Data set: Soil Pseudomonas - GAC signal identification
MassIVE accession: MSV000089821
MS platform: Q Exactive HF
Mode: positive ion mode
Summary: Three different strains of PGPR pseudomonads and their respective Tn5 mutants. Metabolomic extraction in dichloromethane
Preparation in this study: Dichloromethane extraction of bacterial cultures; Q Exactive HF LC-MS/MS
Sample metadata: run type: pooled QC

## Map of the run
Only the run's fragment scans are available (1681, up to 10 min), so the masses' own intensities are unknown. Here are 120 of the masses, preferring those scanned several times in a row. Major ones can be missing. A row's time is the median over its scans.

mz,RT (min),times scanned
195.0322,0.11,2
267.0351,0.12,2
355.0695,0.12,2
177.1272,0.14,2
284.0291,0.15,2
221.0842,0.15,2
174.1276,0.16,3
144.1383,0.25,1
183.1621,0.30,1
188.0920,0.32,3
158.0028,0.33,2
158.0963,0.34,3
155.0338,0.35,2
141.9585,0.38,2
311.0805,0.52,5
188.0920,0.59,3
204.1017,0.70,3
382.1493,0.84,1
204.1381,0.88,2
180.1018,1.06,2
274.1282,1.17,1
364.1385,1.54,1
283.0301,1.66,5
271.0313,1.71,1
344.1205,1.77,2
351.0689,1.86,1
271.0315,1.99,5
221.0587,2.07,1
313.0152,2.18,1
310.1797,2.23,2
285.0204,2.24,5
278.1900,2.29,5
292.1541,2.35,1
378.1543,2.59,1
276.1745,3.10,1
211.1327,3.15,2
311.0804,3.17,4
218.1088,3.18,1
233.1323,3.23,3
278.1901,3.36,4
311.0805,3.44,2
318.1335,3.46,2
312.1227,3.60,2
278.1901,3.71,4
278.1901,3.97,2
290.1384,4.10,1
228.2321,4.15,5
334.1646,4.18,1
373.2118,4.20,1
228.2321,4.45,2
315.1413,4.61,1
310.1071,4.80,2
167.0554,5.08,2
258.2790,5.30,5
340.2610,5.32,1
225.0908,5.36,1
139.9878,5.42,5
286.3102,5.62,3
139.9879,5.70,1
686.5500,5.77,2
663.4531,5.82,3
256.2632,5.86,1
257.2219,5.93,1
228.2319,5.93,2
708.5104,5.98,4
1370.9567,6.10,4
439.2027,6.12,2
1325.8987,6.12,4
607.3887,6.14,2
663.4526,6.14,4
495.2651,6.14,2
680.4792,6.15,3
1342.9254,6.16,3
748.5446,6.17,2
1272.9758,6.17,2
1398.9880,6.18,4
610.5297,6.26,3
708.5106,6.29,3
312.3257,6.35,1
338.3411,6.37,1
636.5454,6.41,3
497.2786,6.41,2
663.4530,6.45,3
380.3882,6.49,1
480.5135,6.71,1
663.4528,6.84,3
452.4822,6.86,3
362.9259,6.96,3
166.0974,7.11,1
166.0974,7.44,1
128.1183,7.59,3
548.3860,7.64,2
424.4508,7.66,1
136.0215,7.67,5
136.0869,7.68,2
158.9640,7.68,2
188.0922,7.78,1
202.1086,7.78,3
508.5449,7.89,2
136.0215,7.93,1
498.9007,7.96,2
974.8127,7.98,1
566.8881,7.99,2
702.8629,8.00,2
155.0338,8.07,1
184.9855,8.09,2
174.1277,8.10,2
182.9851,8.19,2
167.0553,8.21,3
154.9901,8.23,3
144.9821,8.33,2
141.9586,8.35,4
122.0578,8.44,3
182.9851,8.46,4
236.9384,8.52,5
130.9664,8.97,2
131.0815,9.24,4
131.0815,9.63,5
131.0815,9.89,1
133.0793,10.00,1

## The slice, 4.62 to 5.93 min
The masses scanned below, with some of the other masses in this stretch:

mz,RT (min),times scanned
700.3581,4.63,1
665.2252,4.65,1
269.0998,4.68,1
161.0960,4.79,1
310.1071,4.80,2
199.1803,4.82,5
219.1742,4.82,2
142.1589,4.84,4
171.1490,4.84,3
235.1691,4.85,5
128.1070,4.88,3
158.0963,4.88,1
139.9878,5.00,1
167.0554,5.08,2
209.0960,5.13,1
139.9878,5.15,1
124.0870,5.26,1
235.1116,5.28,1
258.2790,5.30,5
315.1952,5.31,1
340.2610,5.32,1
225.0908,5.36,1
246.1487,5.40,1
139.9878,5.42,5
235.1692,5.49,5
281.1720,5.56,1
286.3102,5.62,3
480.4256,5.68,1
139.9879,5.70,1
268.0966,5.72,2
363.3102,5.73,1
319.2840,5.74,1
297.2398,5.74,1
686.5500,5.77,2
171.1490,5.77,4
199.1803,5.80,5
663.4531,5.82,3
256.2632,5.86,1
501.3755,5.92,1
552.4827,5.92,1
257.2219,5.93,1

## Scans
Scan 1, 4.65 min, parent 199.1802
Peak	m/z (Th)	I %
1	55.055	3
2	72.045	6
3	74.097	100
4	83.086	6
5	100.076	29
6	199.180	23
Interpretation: Ion C11H23N2O+, likely [M+H]+ of C11H22N2O; structure open. Confidence 0.96. Class: Organic carbonic acids and derivatives.
Fragment ions:
- 72.045 C3H6NO+
- 74.097 C4H12N+
- 83.086 C6H11+
- 100.076 C5H10NO+ (loss of C6H13N)
- 199.180 precursor
Chance of each structure for C11H22N2O [M+H]+:
- 3-cyclohexyl-1,1-diethylurea, CCN(CC)C(=O)NC1CCCCC1 (20%)
- none of these (80%)

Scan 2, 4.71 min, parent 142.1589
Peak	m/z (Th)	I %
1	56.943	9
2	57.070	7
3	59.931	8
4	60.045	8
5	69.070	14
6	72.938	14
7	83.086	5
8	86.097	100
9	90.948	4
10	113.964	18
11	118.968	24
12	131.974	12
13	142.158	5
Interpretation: The ion is C9H20N+. Confidence 1.00.
Fragment ions:
- 57.070 C4H9+ (loss of C5H11N)
- 69.070 C5H9+ (loss of C4H11N)
- 83.086 C6H11+ (loss of C3H9N)
- 86.097 C5H12N+ (loss of C4H8)
- 142.158 precursor

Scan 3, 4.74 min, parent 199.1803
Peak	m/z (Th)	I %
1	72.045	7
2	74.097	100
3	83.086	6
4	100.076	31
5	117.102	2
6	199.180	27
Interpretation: Ion C11H23N2O+, likely [M+H]+ of C11H22N2O; structure open. Confidence 0.96.
Fragment ions:
- 72.045 C3H6NO+
- 74.097 C4H12N+
- 83.086 C6H11+
- 100.076 C5H10NO+ (loss of C6H13N)
- 199.180 precursor
Chance of each structure for C11H22N2O [M+H]+:
- 3-cyclohexyl-1,1-diethylurea, CCN(CC)C(=O)NC1CCCCC1 (20%)
- none of these (80%)

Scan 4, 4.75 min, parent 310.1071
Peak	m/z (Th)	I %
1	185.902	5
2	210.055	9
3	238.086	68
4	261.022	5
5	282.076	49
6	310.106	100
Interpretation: The ion is C18H16NO4+. Confidence 0.98.
Fragment ions:
- 210.055 C13H8NO2+
- 238.086 C15H12NO2+ (loss of C3H4O2)
- 282.076 C16H12NO4+ (loss of C2H4)
- 310.106 precursor
Chance of each structure for C18H15NO4 [M+H]+:
- ethyl 4-(1,3-dioxo-4H-isoquinolin-2-yl)benzoate, CCOC(=O)c1ccc(N2C(=O)Cc3ccccc3C2=O)cc1 (4%)
- ethyl 2-(4-hydroxyphenyl)-4-oxoquinoline-1-carboxylate, CCOC(=O)n1c(-c2ccc(O)cc2)cc(=O)c2ccccc21 (3%)
- ethyl N-(2-oxo-3-phenylchromen-7-yl)carbamate, CCOC(=O)Nc1ccc2cc(-c3ccccc3)c(=O)oc2c1 (3%)
- none of these (90%)

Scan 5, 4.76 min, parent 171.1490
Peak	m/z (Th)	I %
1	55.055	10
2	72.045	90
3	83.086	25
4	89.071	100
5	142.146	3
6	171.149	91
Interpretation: Ion C9H19N2O+, likely [M+H]+ of C9H18N2O; structure open. Confidence 0.91.
Fragment ions:
- 55.055 C4H7+
- 72.045 C3H6NO+ (loss of C6H13N)
- 83.086 C6H11+ (loss of C3H8N2O)
- 89.071 C3H9N2O+ (loss of C6H10)
- 171.149 precursor
Chance of each structure for C9H18N2O [M+H]+:
- 3-Cyclohexyl-1,1-dimethylurea, CN(C)C(=O)NC1CCCCC1 (28%)
- none of these (72%)

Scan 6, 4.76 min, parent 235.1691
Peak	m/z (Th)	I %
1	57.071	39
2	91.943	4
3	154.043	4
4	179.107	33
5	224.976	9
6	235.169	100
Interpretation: Ion C15H23O2+, likely [M+H]+ of C15H22O2; structure open. Confidence 0.93.
Fragment ions:
- 57.071 C4H9+
- 179.107 C11H15O2+ (loss of C4H8)
- 235.169 precursor
Chance of each structure for C15H22O2 [M+H]+:
- 3,5-Ditert-butyl-4-hydroxybenzaldehyde, CC(C)(C)c1cc(C=O)cc(C(C)(C)C)c1O (38%)
- 3,5-Di-tert-butylsalicylaldehyde, CC(C)(C)c1cc(C=O)c(O)c(C(C)(C)C)c1 (6%)
- none of these (56%)

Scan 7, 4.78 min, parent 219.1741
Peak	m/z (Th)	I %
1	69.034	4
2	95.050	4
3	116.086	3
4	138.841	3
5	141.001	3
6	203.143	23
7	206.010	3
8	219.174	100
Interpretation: The ion is C15H23O+. Confidence 0.95.
Fragment ions:
- 69.034 C4H5O+
- 95.050 C6H7O+
- 203.143 C14H19O+ (loss of CH4)
- 219.174 precursor

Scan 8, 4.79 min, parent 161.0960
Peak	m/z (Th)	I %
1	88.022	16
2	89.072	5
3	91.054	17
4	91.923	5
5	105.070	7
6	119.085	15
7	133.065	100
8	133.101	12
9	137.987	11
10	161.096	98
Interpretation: The ion is C11H13O+. Confidence 1.00.
Fragment ions:
- 91.054 C7H7+ (loss of C4H6O)
- 105.070 C8H9+ (loss of C3H4O)
- 119.085 C9H11+ (loss of C2H2O)
- 133.065 C9H9O+ (loss of C2H4)
- 133.101 C10H13+ (loss of CO)
- 161.096 precursor

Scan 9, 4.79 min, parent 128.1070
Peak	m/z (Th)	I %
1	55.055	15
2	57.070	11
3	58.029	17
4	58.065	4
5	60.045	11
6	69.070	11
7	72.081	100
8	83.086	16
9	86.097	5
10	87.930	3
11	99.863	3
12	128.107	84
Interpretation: The ion is C7H14NO+. Confidence 0.97.
Fragment ions:
- 55.055 C4H7+ (loss of C3H7NO)
- 57.070 C4H9+ (loss of C3H5NO)
- 58.029 C2H4NO+ (loss of C5H10)
- 58.065 C3H8N+ (loss of C4H6O)
- 60.045 C2H6NO+ (loss of C5H8)
- 69.070 C5H9+ (loss of C2H5NO)
- 72.081 C4H10N+ (loss of C3H4O)
- 83.086 C6H11+ (loss of CH3NO)
- 86.097 C5H12N+ (loss of C2H2O)
- 128.107 precursor

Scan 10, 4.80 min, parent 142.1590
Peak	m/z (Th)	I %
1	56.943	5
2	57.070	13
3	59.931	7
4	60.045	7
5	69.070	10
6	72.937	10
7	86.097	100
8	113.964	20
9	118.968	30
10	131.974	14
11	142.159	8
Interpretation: The ion is C9H20N+. Confidence 1.00.
Fragment ions:
- 57.070 C4H9+ (loss of C5H11N)
- 69.070 C5H9+ (loss of C4H11N)
- 86.097 C5H12N+ (loss of C4H8)
- 142.159 precursor

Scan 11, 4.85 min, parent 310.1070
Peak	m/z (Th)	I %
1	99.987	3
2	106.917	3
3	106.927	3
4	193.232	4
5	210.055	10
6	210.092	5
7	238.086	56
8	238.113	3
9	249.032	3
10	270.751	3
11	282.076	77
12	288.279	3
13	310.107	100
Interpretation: Best ion formula, uncertain: C18H16NO4+. Confidence 0.58.
Fragment ions:
- 210.055 C13H8NO2+
- 210.092 C14H12NO+
- 238.086 C15H12NO2+ (loss of C3H4O2)
- 282.076 C16H12NO4+ (loss of C2H4)
- 310.107 precursor

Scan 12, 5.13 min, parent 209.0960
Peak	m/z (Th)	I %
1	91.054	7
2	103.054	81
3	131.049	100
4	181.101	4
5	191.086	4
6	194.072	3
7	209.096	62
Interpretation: Ion C15H13O+, likely [M+H]+ of C15H12O; structure open. Confidence 0.97.
Fragment ions:
- 91.054 C7H7+
- 103.054 C8H7+
- 131.049 C9H7O+ (loss of C6H6)
- 191.086 C15H11+ (loss of H2O)
- 209.096 precursor
Chance of each structure for C15H12O [M+H]+:
- Chalcone, O=C(C=Cc1ccccc1)c1ccccc1 (9%)
- 3,3-diphenylprop-1-en-1-one, O=C=CC(c1ccccc1)c1ccccc1 (8%)
- none of these (83%)

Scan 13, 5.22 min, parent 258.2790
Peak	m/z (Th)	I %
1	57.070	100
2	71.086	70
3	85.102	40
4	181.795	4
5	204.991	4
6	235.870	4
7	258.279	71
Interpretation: The ion is C16H36NO+. Confidence 1.00.
Fragment ions:
- 57.070 C4H9+
- 71.086 C5H11+
- 85.102 C6H13+
- 258.279 precursor

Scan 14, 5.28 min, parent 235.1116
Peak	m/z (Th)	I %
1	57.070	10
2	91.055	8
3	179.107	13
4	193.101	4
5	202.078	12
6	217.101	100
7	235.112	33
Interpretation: Ion C17H15O+, likely [M+H]+ of C17H14O; structure open. Confidence 0.93.
Fragment ions:
- 91.055 C7H7+
- 202.078 C16H10+•
- 217.101 C17H13+ (loss of H2O)
- 235.112 precursor
Chance of each structure for C17H14O [M+H]+:
- CC(=O)C1c2ccccc2C=Cc2ccccc21 (43%)
- CC12CC(=O)C(c3ccccc31)c1ccccc12 (8%)
- CC(=O)C12CC(c3ccccc31)c1ccccc12 (5%)
- CC(=O)c1ccccc1C1C=Cc2ccccc21 (in silico) (3%)
- none of these (41%)

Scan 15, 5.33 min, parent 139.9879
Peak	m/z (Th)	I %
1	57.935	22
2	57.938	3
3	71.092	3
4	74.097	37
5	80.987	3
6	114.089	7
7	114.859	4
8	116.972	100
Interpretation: Likely inorganic or metal-containing ion. A better scan would help confirm this. Confidence 0.78.

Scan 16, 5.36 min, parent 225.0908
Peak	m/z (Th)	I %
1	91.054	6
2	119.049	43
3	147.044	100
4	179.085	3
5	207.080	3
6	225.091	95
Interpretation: Level 3: C15H12O2 | [M+H]+ | 4-Hydroxychalcone or isomer | O=C(C=Cc1ccc(O)cc1)c1ccccc1.
Fragment ions:
- 91.054 C7H7+
- 119.049 C8H7O+
- 147.044 C9H7O2+ (loss of C6H6)
- 179.085 C14H11+ (loss of CH2O2)
- 207.080 C15H11O+ (loss of H2O)
- 225.091 precursor

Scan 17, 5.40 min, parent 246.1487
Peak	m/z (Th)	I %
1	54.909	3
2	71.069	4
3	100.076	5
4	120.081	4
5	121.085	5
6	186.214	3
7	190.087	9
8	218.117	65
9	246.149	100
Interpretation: Best ion formula, uncertain: C15H20NO2+. Confidence 0.64.
Fragment ions:
- 100.076 C5H10NO+
- 120.081 C8H10N+
- 190.087 C11H12NO2+ (loss of C4H8)
- 218.117 C13H16NO2+ (loss of C2H4)
- 246.149 precursor

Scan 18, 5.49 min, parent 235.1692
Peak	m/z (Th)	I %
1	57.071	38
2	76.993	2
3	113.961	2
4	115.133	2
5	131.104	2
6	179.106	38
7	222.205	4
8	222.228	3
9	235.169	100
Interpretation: [M+H]+ of C15H22O2; best candidate, uncertain: 3,5-Ditert-butyl-4-hydroxybenzaldehyde, CC(C)(C)c1cc(C=O)cc(C(C)(C)C)c1O. Confidence 0.52.
Fragment ions:
- 57.071 C4H9+
- 179.106 C11H15O2+ (loss of C4H8)
- 235.169 precursor
Chance of each structure for C15H22O2 [M+H]+:
- 3,5-Ditert-butyl-4-hydroxybenzaldehyde, CC(C)(C)c1cc(C=O)cc(C(C)(C)C)c1O (52%)
- 3,5-Di-tert-butylsalicylaldehyde, CC(C)(C)c1cc(C=O)c(O)c(C(C)(C)C)c1 (4%)
- none of these (44%)

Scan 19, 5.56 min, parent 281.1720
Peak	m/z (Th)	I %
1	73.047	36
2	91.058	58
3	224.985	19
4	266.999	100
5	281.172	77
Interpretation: Likely siloxane background ion. Confidence 0.95.

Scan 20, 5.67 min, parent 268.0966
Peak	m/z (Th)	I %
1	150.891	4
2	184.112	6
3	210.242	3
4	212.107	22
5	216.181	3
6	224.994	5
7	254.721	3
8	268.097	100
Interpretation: Best ion formula, uncertain: C16H14NO3+. Confidence 0.88.
Fragment ions:
- 184.112 C13H14N+ (loss of C3O3)
- 212.107 C14H14NO+ (loss of C2O2)
- 268.097 precursor

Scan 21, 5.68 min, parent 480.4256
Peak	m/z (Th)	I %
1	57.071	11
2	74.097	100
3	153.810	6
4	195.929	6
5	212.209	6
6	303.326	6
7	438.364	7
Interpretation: Best ion formula, uncertain: C26H58NO6+. Confidence 0.87. Class: Organooxygen compounds.
Fragment ions:
- 57.071 C4H9+

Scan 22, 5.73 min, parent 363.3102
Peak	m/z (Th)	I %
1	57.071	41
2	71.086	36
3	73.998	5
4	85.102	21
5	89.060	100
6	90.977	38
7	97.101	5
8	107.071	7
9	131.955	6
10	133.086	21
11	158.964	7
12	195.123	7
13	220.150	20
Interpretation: [M+H]+ of C20H42O5; a weak lead is 3,6,9,12-Tetraoxatetracosan-1-ol, CCCCCCCCCCCCOCCOCCOCCOCCO or something close to it. Confidence 0.59.
Fragment ions:
- 57.071 C4H9+
- 71.086 C5H11+
- 85.102 C6H13+
- 97.101 C7H13+
- 107.071 C4H11O3+
- 195.123 C8H19O5+

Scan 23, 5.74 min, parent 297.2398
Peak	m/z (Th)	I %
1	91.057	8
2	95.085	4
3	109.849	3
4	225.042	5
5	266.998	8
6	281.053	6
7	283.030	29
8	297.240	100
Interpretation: Likely siloxane background ion. Confidence 0.95.

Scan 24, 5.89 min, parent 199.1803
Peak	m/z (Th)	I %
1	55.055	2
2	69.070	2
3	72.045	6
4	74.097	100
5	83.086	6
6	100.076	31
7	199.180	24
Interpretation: Ion C11H23N2O+, likely [M+H]+ of C11H22N2O; structure open. Confidence 0.96. Class: Organic carbonic acids and derivatives.
Fragment ions:
- 72.045 C3H6NO+
- 74.097 C4H12N+
- 83.086 C6H11+
- 100.076 C5H10NO+ (loss of C6H13N)
- 199.180 precursor
Chance of each structure for C11H22N2O [M+H]+:
- 3-cyclohexyl-1,1-diethylurea, CCN(CC)C(=O)NC1CCCCC1 (20%)
- none of these (80%)

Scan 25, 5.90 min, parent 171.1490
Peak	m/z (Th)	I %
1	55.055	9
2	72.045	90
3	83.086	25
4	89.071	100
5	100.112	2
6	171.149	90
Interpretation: Ion C9H19N2O+, likely [M+H]+ of C9H18N2O; structure open. Confidence 0.91.
Fragment ions:
- 55.055 C4H7+
- 72.045 C3H6NO+ (loss of C6H13N)
- 83.086 C6H11+ (loss of C3H8N2O)
- 89.071 C3H9N2O+ (loss of C6H10)
- 171.149 precursor
Chance of each structure for C9H18N2O [M+H]+:
- 3-Cyclohexyl-1,1-dimethylurea, CN(C)C(=O)NC1CCCCC1 (28%)
- none of these (72%)

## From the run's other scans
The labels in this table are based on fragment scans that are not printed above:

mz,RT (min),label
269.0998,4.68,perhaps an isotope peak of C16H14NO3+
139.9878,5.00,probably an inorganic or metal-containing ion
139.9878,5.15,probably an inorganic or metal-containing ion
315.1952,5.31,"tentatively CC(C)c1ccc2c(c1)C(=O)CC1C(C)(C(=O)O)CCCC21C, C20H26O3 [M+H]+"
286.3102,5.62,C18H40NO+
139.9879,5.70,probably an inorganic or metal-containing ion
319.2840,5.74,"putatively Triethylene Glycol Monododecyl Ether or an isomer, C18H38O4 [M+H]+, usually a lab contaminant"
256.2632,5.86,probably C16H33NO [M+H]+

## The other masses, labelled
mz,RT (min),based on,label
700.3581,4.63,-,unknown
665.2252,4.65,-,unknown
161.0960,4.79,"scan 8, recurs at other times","C11H13O+ (perhaps background, or a peak's tail)"
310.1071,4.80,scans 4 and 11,C18H16NO4+
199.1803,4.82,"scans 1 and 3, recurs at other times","probably C11H22N2O [M+H]+ (perhaps background, or a peak's tail)"
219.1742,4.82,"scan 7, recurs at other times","C15H23O+ (perhaps background, or a peak's tail)"
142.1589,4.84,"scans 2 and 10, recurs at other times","C9H20N+ (perhaps background, or a peak's tail)"
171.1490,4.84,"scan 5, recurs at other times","probably C9H18N2O [M+H]+ (perhaps background, or a peak's tail)"
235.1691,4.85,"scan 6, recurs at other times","probably C15H22O2 [M+H]+ (perhaps background, or a peak's tail)"
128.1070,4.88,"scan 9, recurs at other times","C7H14NO+ (perhaps background, or a peak's tail)"
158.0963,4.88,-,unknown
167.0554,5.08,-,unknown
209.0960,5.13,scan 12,probably C15H12O [M+H]+
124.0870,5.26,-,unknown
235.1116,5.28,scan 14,probably C17H14O [M+H]+
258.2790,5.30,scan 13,C16H36NO+
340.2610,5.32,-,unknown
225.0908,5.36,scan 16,"tentatively 4-Hydroxychalcone or an isomer, C15H12O2 [M+H]+"
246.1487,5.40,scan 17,tentatively C15H20NO2+
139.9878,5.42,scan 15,probably an inorganic or metal-containing ion
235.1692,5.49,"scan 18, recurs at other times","tentatively 3,5-Ditert-butyl-4-hydroxybenzaldehyde, C15H22O2 [M+H]+, usually a lab contaminant (perhaps background, or a peak's tail)"
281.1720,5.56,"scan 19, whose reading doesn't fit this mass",unknown
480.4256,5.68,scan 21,tentatively C26H58NO6+
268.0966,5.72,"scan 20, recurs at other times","tentatively C16H14NO3+ (perhaps background, or a peak's tail)"
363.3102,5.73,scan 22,"tentatively 3,6,9,12-Tetraoxatetracosan-1-ol or an isomer, C20H42O5 [M+H]+, usually a lab contaminant"
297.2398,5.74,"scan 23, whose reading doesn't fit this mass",unknown
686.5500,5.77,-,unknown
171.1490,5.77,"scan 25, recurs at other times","probably C9H18N2O [M+H]+ (perhaps background, or a peak's tail)"
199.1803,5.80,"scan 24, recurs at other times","probably C11H22N2O [M+H]+ (perhaps background, or a peak's tail)"
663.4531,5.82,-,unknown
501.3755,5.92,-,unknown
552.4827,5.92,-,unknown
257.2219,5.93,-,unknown